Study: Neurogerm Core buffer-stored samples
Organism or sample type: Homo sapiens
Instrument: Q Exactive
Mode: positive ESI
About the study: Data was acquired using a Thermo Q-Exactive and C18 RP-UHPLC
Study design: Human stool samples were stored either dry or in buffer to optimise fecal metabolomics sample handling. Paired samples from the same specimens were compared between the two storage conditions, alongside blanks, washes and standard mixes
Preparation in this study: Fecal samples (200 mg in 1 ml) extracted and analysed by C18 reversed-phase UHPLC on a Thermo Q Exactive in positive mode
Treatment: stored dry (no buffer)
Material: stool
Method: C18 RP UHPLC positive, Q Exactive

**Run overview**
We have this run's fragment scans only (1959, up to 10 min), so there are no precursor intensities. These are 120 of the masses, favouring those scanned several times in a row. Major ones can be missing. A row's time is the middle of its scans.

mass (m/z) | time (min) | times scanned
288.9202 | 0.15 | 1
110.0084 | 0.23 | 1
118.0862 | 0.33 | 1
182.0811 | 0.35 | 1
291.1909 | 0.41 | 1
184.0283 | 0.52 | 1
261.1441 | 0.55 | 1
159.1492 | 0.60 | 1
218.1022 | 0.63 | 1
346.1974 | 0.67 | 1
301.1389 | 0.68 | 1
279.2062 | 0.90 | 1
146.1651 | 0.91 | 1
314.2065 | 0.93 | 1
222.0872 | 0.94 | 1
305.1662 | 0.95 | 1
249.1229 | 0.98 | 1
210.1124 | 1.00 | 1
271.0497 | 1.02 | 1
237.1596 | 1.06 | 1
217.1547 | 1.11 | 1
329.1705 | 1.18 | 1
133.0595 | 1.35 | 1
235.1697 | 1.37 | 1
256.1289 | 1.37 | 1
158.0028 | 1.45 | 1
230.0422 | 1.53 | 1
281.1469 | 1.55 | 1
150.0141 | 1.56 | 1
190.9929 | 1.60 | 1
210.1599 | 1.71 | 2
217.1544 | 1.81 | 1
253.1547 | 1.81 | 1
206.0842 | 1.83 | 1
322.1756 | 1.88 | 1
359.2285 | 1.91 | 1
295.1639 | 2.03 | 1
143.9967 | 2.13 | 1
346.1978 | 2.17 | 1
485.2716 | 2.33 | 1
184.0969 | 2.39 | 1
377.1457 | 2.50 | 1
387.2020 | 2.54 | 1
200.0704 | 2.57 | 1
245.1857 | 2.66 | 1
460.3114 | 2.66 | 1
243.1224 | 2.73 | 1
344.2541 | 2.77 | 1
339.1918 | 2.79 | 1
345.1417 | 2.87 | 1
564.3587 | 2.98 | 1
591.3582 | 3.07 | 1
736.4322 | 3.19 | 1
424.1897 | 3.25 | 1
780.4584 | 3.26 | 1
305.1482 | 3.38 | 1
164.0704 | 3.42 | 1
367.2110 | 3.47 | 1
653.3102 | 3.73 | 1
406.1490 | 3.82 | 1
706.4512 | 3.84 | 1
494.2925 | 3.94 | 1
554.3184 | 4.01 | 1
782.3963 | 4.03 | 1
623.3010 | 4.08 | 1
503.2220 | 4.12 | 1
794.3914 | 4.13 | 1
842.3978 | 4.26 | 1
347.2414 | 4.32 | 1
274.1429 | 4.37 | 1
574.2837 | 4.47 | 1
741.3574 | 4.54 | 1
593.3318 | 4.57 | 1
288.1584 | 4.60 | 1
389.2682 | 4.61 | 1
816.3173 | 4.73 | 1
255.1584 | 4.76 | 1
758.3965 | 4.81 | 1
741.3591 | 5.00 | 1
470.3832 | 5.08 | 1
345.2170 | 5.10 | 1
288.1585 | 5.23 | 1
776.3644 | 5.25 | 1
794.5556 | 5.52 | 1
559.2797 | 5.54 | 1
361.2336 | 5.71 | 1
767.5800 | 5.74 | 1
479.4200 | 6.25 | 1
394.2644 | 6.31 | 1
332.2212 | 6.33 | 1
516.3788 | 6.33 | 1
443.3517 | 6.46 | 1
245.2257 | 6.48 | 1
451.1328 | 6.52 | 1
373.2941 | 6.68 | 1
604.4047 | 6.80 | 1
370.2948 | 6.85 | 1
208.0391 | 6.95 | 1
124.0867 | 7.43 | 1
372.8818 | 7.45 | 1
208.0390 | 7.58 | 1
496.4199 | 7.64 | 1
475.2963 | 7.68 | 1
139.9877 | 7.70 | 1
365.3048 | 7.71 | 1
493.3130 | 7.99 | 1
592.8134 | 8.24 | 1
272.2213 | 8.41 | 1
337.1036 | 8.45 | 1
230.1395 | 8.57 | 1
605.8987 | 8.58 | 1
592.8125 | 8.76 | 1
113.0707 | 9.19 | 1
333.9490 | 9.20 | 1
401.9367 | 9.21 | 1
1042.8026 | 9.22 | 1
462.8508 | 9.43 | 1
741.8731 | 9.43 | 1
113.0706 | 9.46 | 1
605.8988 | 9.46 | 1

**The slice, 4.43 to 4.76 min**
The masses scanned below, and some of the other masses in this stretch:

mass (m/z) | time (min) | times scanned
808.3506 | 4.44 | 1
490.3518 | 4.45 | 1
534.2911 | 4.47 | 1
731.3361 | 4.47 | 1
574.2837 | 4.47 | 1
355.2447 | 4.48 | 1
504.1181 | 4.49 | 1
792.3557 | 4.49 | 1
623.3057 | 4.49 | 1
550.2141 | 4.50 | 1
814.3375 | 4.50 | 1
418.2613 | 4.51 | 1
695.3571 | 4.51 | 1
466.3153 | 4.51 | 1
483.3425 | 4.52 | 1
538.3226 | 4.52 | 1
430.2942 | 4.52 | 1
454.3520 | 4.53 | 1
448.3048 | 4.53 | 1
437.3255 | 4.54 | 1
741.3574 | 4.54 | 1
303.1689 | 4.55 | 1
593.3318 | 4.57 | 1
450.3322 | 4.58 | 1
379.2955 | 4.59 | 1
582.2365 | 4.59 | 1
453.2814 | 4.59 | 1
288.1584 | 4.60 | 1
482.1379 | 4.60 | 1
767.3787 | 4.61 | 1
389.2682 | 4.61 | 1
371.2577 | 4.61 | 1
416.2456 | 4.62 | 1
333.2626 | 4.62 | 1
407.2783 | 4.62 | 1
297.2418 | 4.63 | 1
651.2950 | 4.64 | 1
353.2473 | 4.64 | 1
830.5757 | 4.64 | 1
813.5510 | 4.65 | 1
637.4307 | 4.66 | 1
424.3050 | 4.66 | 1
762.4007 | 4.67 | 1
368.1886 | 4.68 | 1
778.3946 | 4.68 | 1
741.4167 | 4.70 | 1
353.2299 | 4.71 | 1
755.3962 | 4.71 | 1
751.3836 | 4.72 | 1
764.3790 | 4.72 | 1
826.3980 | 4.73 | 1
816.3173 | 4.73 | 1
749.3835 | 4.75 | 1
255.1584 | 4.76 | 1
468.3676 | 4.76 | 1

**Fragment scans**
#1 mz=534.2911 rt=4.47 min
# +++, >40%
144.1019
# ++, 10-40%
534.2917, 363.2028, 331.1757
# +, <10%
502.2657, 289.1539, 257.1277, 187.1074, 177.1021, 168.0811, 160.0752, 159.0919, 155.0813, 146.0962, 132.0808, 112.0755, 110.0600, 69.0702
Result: Assigned product ions: 363.2028 C18H27N4O4+, 177.1021 C10H13N2O+, 144.1019 C7H14NO2+. Tentative composition C26H40N5O7+.
Candidates for C26H39N5O7 [M+H]+, with the chance of each:
  CC(C)NC(CCC(=O)O)C(=O)NCC(=O)NCC(=O)NC(Cc1ccccc1)C(=O)NCC(=O)C(C)C: 0.15
  none of these: 0.85

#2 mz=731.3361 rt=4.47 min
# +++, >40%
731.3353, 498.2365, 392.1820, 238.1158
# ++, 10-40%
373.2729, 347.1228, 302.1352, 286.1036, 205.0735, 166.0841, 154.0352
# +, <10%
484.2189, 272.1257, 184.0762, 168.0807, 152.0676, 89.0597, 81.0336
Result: Fragments with one fitting formula: 89.0597 C4H9O2+, 81.0336 C5H5O+. No confident formula. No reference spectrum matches.

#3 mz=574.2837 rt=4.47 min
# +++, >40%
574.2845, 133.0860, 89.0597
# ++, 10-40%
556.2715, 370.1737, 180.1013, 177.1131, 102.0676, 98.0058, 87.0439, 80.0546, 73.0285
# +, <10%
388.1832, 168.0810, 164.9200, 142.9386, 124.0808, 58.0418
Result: Fragments with one fitting formula: 133.0860 C6H13O3+, 89.0597 C4H9O2+, 87.0439 C4H7O2+, 73.0285 C3H5O2+. Commonly read as 133.0860 (polyethylene glycol unit), 89.0597 (polyethylene glycol unit), though other structures fit. No confident formula. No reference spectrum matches.

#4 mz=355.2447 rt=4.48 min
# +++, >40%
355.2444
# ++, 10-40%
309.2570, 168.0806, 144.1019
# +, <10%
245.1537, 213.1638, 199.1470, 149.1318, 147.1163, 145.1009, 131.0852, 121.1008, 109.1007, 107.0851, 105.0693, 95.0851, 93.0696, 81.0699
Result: Fragments with one fitting formula: 149.1318 C11H17+, 145.1009 C11H13+, 144.1019 C7H14NO2+, 105.0693 C8H9+, 93.0696 C7H9+. No confident formula. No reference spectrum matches.

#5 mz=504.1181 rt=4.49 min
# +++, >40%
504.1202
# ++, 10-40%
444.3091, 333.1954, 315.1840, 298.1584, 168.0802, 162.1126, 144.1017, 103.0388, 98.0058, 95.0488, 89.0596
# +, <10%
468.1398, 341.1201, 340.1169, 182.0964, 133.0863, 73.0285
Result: Fragments with one fitting formula: 162.1126 C7H16NO3+, 133.0863 C6H13O3+, 103.0388 C4H7O3+, 89.0596 C4H9O2+, 73.0285 C3H5O2+. Commonly read as 133.0863 (polyethylene glycol unit), 89.0596 (polyethylene glycol unit), though other structures fit. No confident formula. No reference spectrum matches.

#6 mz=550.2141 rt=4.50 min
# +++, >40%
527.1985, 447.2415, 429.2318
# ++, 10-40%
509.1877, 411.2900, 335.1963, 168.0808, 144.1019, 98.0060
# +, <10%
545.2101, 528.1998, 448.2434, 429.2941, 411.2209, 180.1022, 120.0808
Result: Fragments with one fitting formula: 144.1019 C7H14NO2+, 120.0808 C8H10N+. No confident formula. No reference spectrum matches.

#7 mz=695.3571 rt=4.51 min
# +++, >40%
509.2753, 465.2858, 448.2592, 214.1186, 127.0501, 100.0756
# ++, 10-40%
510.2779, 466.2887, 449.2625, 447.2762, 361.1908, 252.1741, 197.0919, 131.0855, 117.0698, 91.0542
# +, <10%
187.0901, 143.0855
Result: Fragments: 509.2753 C28H37N4O5+, 214.1186 C9H16N3O3+, 127.0501 C5H7N2O2+, 100.0756 C5H10NO+. Ion C36H51N6O6S+, likely [M+H]+ of C36H50N6O6S; structure open. Class: Carboxylic acids and derivatives.
Candidates for C36H50N6O6S [M+H]+, with the chance of each:
  CN(Cc1csc(C(C)(C)O)n1)C(=O)NC(CCN1CCOCC1)C(=O)NC(CCC(Cc1ccccc1)NC(=O)O)Cc1ccccc1 (in silico): 0.14
  COCCN(C)C(=O)NC(CCN1CCOCC1)C(=O)NC(CCC(Cc1ccccc1)NC(=O)OCc1cncs1)Cc1ccccc1: 0.04
  none of these: 0.82

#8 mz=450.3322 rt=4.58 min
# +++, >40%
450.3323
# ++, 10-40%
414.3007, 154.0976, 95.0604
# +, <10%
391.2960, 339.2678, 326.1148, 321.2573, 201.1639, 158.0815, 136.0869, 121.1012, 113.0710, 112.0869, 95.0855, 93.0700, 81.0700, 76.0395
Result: Fragments: 391.2960 C23H39N2O3+, 154.0976 C7H12N3O+, 136.0869 C7H10N3+, 112.0869 C5H10N3+, 95.0604 C5H7N2+, 76.0395 C2H6NO2+. Tentative composition C25H44N3O4+.

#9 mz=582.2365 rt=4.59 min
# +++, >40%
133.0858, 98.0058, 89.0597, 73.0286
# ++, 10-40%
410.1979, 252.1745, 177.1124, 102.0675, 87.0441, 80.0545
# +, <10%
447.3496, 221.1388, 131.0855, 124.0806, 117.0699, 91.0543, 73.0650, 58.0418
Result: Fragments with one fitting formula: 133.0858 C6H13O3+, 131.0855 C10H11+, 89.0597 C4H9O2+, 87.0441 C4H7O2+, 73.0286 C3H5O2+. Commonly read as 133.0858 (polyethylene glycol unit), 89.0597 (polyethylene glycol unit), though other structures fit. No confident formula. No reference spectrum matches.

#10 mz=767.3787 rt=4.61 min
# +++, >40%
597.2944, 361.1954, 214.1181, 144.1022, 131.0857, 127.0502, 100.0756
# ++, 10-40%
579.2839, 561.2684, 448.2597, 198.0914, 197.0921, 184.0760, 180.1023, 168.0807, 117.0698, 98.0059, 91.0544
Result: Fragments with one fitting formula: 144.1022 C7H14NO2+, 131.0857 C10H11+, 127.0502 C5H7N2O2+, 117.0698 C9H9+, 100.0756 C5H10NO+. No confident formula. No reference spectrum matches.

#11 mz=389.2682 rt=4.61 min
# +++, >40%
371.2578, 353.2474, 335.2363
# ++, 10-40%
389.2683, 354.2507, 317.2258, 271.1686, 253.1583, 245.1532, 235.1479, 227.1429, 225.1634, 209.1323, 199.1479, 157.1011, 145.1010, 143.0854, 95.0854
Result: Composition C24H37O4+; not identified further.

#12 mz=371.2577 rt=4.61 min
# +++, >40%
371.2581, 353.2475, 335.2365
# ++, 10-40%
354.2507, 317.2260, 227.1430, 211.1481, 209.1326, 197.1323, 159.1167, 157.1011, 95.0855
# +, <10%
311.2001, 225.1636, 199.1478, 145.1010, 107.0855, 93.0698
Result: Peaks explained: 353.2475 C24H33O2+, 335.2365 C24H31O+, 317.2260 C24H29+. Composition C24H35O3+; not identified further. Class: Steroids and steroid derivatives.

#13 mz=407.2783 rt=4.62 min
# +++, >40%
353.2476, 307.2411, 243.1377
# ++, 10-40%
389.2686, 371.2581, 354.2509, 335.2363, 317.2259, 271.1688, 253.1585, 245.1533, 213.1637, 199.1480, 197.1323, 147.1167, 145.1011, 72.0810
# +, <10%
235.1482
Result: [M+H]+, C24H38O5, C(CC(=O)O)C(C)C1CCC2C3C(O)CC4CC(O)CCC4(C)C3CC(=O)C12C, 3-alpha-7-beta-12-keto [level 2]. Class: Lipids and lipid-like molecules / Steroids and steroid derivatives.

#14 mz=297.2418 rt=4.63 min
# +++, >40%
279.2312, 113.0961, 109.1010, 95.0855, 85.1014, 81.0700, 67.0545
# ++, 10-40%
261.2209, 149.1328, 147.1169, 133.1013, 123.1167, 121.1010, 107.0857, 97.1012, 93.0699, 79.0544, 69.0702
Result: Peaks explained: 279.2312 C18H31O2+, 113.0961 C7H13O+, 95.0855 C7H11+, 85.1014 C6H13+, 81.0700 C6H9+, 67.0545 C5H7+. Composition C18H33O3+; not identified further.

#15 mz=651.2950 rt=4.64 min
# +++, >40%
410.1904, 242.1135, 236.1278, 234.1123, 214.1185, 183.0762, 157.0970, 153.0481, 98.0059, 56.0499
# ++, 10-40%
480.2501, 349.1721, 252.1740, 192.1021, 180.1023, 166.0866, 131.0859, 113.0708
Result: Fragments with one fitting formula: 131.0859 C10H11+, 113.0708 C5H9N2O+, 56.0499 C3H6N+. No confident formula. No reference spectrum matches.

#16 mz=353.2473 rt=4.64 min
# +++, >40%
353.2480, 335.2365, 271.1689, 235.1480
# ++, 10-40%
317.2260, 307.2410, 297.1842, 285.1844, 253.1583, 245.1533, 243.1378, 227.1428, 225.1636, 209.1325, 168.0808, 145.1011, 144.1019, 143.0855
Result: Peaks explained: 335.2365 C24H31O+, 271.1689 C18H23O2+, 235.1480 C18H19+. Composition C24H33O2+; not identified further. Class: Steroids and steroid derivatives.

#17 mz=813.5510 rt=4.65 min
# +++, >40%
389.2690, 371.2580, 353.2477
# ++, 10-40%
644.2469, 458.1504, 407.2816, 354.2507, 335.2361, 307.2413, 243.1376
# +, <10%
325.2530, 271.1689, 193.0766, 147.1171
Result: Appears at about the same time as scan 13, and the two masses fit one molecule, C24H38O5, as [M+H]+ there and [2M+H]+ here. That would make the ion C48H77O10+.

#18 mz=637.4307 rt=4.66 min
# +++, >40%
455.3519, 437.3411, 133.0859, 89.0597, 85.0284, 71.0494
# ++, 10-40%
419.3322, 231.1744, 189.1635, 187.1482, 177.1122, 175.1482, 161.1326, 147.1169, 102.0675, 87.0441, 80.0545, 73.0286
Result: Fragments: 455.3519 C30H47O3+, 85.0284 C4H5O2+, 71.0494 C4H7O+. Ion C36H61O9+, likely [M+H]+ of C36H60O9; structure open.

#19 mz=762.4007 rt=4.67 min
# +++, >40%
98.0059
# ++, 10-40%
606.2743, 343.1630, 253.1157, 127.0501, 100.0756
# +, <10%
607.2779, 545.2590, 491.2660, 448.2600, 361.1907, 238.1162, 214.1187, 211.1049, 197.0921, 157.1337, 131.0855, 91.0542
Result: Fragments with one fitting formula: 157.1337 C8H17N2O+, 131.0855 C10H11+, 127.0501 C5H7N2O2+, 100.0756 C5H10NO+, 91.0542 C7H7+. No confident formula. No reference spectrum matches.

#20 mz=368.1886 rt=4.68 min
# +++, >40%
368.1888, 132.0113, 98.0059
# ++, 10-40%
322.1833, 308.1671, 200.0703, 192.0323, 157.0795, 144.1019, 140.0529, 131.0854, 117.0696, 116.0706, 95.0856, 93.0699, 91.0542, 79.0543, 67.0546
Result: Fragment formulas: 132.0113 C4H6NO2S+, 98.0059 C4H4NS+. Ion C19H30NO4S+, likely [M+H]+ of C19H29NO4S; structure open.

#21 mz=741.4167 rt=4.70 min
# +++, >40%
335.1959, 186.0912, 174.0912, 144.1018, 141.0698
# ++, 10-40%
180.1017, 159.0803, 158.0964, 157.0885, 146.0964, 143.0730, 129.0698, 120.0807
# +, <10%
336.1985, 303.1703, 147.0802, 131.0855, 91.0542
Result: Fragments with one fitting formula: 158.0964 C11H12N+, 146.0964 C10H12N+, 144.1018 C7H14NO2+, 141.0698 C11H9+, 120.0807 C8H10N+. Commonly read as 120.0807 (phenylalanine immonium), though other structures fit. No confident formula. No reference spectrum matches.

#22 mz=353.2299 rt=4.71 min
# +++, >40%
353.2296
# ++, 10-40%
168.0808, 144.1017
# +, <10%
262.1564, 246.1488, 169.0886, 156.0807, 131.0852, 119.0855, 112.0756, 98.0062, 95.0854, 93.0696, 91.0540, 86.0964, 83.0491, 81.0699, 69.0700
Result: Fragments with one fitting formula: 144.1017 C7H14NO2+, 95.0854 C7H11+, 91.0540 C7H7+, 83.0491 C5H7O+, 69.0700 C5H9+. No confident formula. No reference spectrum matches.

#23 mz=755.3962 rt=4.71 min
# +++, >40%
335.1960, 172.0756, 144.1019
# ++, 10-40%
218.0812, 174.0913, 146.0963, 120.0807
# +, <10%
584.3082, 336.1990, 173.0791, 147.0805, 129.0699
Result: Fragments with one fitting formula: 146.0963 C10H12N+, 144.1019 C7H14NO2+, 129.0699 C10H9+, 120.0807 C8H10N+. No confident formula. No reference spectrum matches.

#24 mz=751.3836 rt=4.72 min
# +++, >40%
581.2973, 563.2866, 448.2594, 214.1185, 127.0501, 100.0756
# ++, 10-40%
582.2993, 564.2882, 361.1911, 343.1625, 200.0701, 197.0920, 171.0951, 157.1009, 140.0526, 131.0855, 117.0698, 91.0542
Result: Fragments with one fitting formula: 131.0855 C10H11+, 127.0501 C5H7N2O2+, 117.0698 C9H9+, 100.0756 C5H10NO+, 91.0542 C7H7+. Commonly read as 91.0542 (benzyl or tropylium), though other structures fit. No confident formula. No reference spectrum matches.

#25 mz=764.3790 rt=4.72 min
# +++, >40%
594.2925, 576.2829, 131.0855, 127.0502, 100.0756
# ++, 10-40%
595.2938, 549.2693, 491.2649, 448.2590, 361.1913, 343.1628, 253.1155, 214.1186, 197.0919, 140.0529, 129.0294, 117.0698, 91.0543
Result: Fragments with one fitting formula: 131.0855 C10H11+, 127.0502 C5H7N2O2+, 117.0698 C9H9+, 100.0756 C5H10NO+, 91.0543 C7H7+. Commonly read as 91.0543 (benzyl or tropylium), though other structures fit. No confident formula. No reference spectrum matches.

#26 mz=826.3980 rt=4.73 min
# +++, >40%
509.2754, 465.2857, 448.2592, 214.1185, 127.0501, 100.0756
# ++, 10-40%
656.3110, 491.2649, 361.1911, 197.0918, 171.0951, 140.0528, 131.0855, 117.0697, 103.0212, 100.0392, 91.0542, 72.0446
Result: Fragments with one fitting formula: 131.0855 C10H11+, 127.0501 C5H7N2O2+, 100.0756 C5H10NO+, 100.0392 C4H6NO2+, 72.0446 C3H6NO+. No confident formula. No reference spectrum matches.

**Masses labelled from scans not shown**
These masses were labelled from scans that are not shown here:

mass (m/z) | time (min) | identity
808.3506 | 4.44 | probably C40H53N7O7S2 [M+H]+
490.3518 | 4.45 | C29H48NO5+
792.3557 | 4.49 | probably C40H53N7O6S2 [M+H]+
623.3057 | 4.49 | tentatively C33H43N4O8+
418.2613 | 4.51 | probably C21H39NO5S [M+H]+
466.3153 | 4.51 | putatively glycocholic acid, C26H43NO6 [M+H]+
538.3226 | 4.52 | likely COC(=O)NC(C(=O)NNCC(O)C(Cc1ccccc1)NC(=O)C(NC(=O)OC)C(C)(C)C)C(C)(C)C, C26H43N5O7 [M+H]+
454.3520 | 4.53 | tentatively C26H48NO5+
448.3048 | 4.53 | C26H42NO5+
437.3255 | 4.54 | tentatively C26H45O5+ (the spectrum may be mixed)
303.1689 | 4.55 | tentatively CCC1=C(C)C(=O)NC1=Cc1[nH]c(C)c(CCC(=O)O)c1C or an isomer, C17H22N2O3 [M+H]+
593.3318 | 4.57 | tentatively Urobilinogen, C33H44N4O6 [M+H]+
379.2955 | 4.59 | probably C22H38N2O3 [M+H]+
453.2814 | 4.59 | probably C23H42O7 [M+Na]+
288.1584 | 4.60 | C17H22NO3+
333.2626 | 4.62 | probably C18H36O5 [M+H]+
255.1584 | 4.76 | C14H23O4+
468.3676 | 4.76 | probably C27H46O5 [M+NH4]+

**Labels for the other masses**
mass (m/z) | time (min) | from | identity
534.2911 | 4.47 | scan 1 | tentatively C26H40N5O7+
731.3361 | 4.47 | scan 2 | unlabelled
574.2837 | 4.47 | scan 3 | unlabelled
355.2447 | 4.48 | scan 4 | unlabelled
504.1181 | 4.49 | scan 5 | unlabelled
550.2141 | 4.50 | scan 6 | unlabelled
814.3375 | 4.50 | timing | probably [M+Na]+ of the molecule that gives 792.3557 (C40H53N7O6S2)
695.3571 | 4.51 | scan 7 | probably C36H50N6O6S [M+H]+
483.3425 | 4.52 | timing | probably [M+NH4]+ of the molecule that gives 466.3153 (putatively glycocholic acid)
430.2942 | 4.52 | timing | probably [M+H-2H2O]+ of the molecule that gives 466.3153 (putatively glycocholic acid)
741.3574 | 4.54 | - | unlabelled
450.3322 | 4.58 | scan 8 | tentatively C25H44N3O4+
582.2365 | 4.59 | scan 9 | unlabelled
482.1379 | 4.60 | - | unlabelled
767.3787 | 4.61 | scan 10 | unlabelled
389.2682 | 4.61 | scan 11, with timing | probably [M+H-H2O]+ of the molecule that gives 407.2783 (putatively 3-alpha-7-beta-12-keto)
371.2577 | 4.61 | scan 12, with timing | probably [M+H-2H2O]+ of the molecule that gives 407.2783 (putatively 3-alpha-7-beta-12-keto)
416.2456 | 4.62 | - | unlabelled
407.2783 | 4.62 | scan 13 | putatively 3-alpha-7-beta-12-keto, C24H38O5 [M+H]+
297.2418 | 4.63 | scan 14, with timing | probably [M+H-2H2O]+ of the molecule that gives 333.2626 (C18H36O5)
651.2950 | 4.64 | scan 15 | unlabelled
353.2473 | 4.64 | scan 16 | C24H33O2+
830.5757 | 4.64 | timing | probably [2M+NH4]+ of the molecule that gives 407.2783 (putatively 3-alpha-7-beta-12-keto)
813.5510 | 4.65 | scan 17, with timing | probably [2M+H]+ of the molecule that gives 407.2783 (putatively 3-alpha-7-beta-12-keto)
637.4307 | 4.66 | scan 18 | probably C36H60O9 [M+H]+
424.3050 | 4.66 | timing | probably [M+NH4]+ of the molecule that gives 407.2783 (putatively 3-alpha-7-beta-12-keto)
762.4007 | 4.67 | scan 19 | unlabelled
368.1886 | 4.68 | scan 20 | probably C19H29NO4S [M+H]+
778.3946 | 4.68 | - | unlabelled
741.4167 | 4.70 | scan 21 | unlabelled
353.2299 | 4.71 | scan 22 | unlabelled
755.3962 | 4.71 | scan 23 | unlabelled
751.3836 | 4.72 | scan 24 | unlabelled
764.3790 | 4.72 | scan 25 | unlabelled
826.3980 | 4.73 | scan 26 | unlabelled
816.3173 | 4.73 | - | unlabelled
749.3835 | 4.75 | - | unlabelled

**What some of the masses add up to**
- At 4.49 min, 2 masses probably come from one molecule, C40H53N7O6S2: 792.3557 [M+H]+ and 814.3375 [M+Na]+.
- At 4.51 min, 3 masses probably come from one molecule, putatively glycocholic acid (C26H43NO6): 466.3153 [M+H]+, 483.3425 [M+NH4]+ and 430.2942 [M+H-2H2O]+.
- At 4.62 min, 2 masses probably come from one molecule, C18H36O5: 333.2626 [M+H]+ and 297.2418 [M+H-2H2O]+.
- At 4.62 min, 6 masses probably come from one molecule, putatively 3-alpha-7-beta-12-keto (C24H38O5): 407.2783 [M+H]+, 424.3050 [M+NH4]+, 389.2682 [M+H-H2O]+, 371.2577 [M+H-2H2O]+, 813.5510 [2M+H]+ and 830.5757 [2M+NH4]+.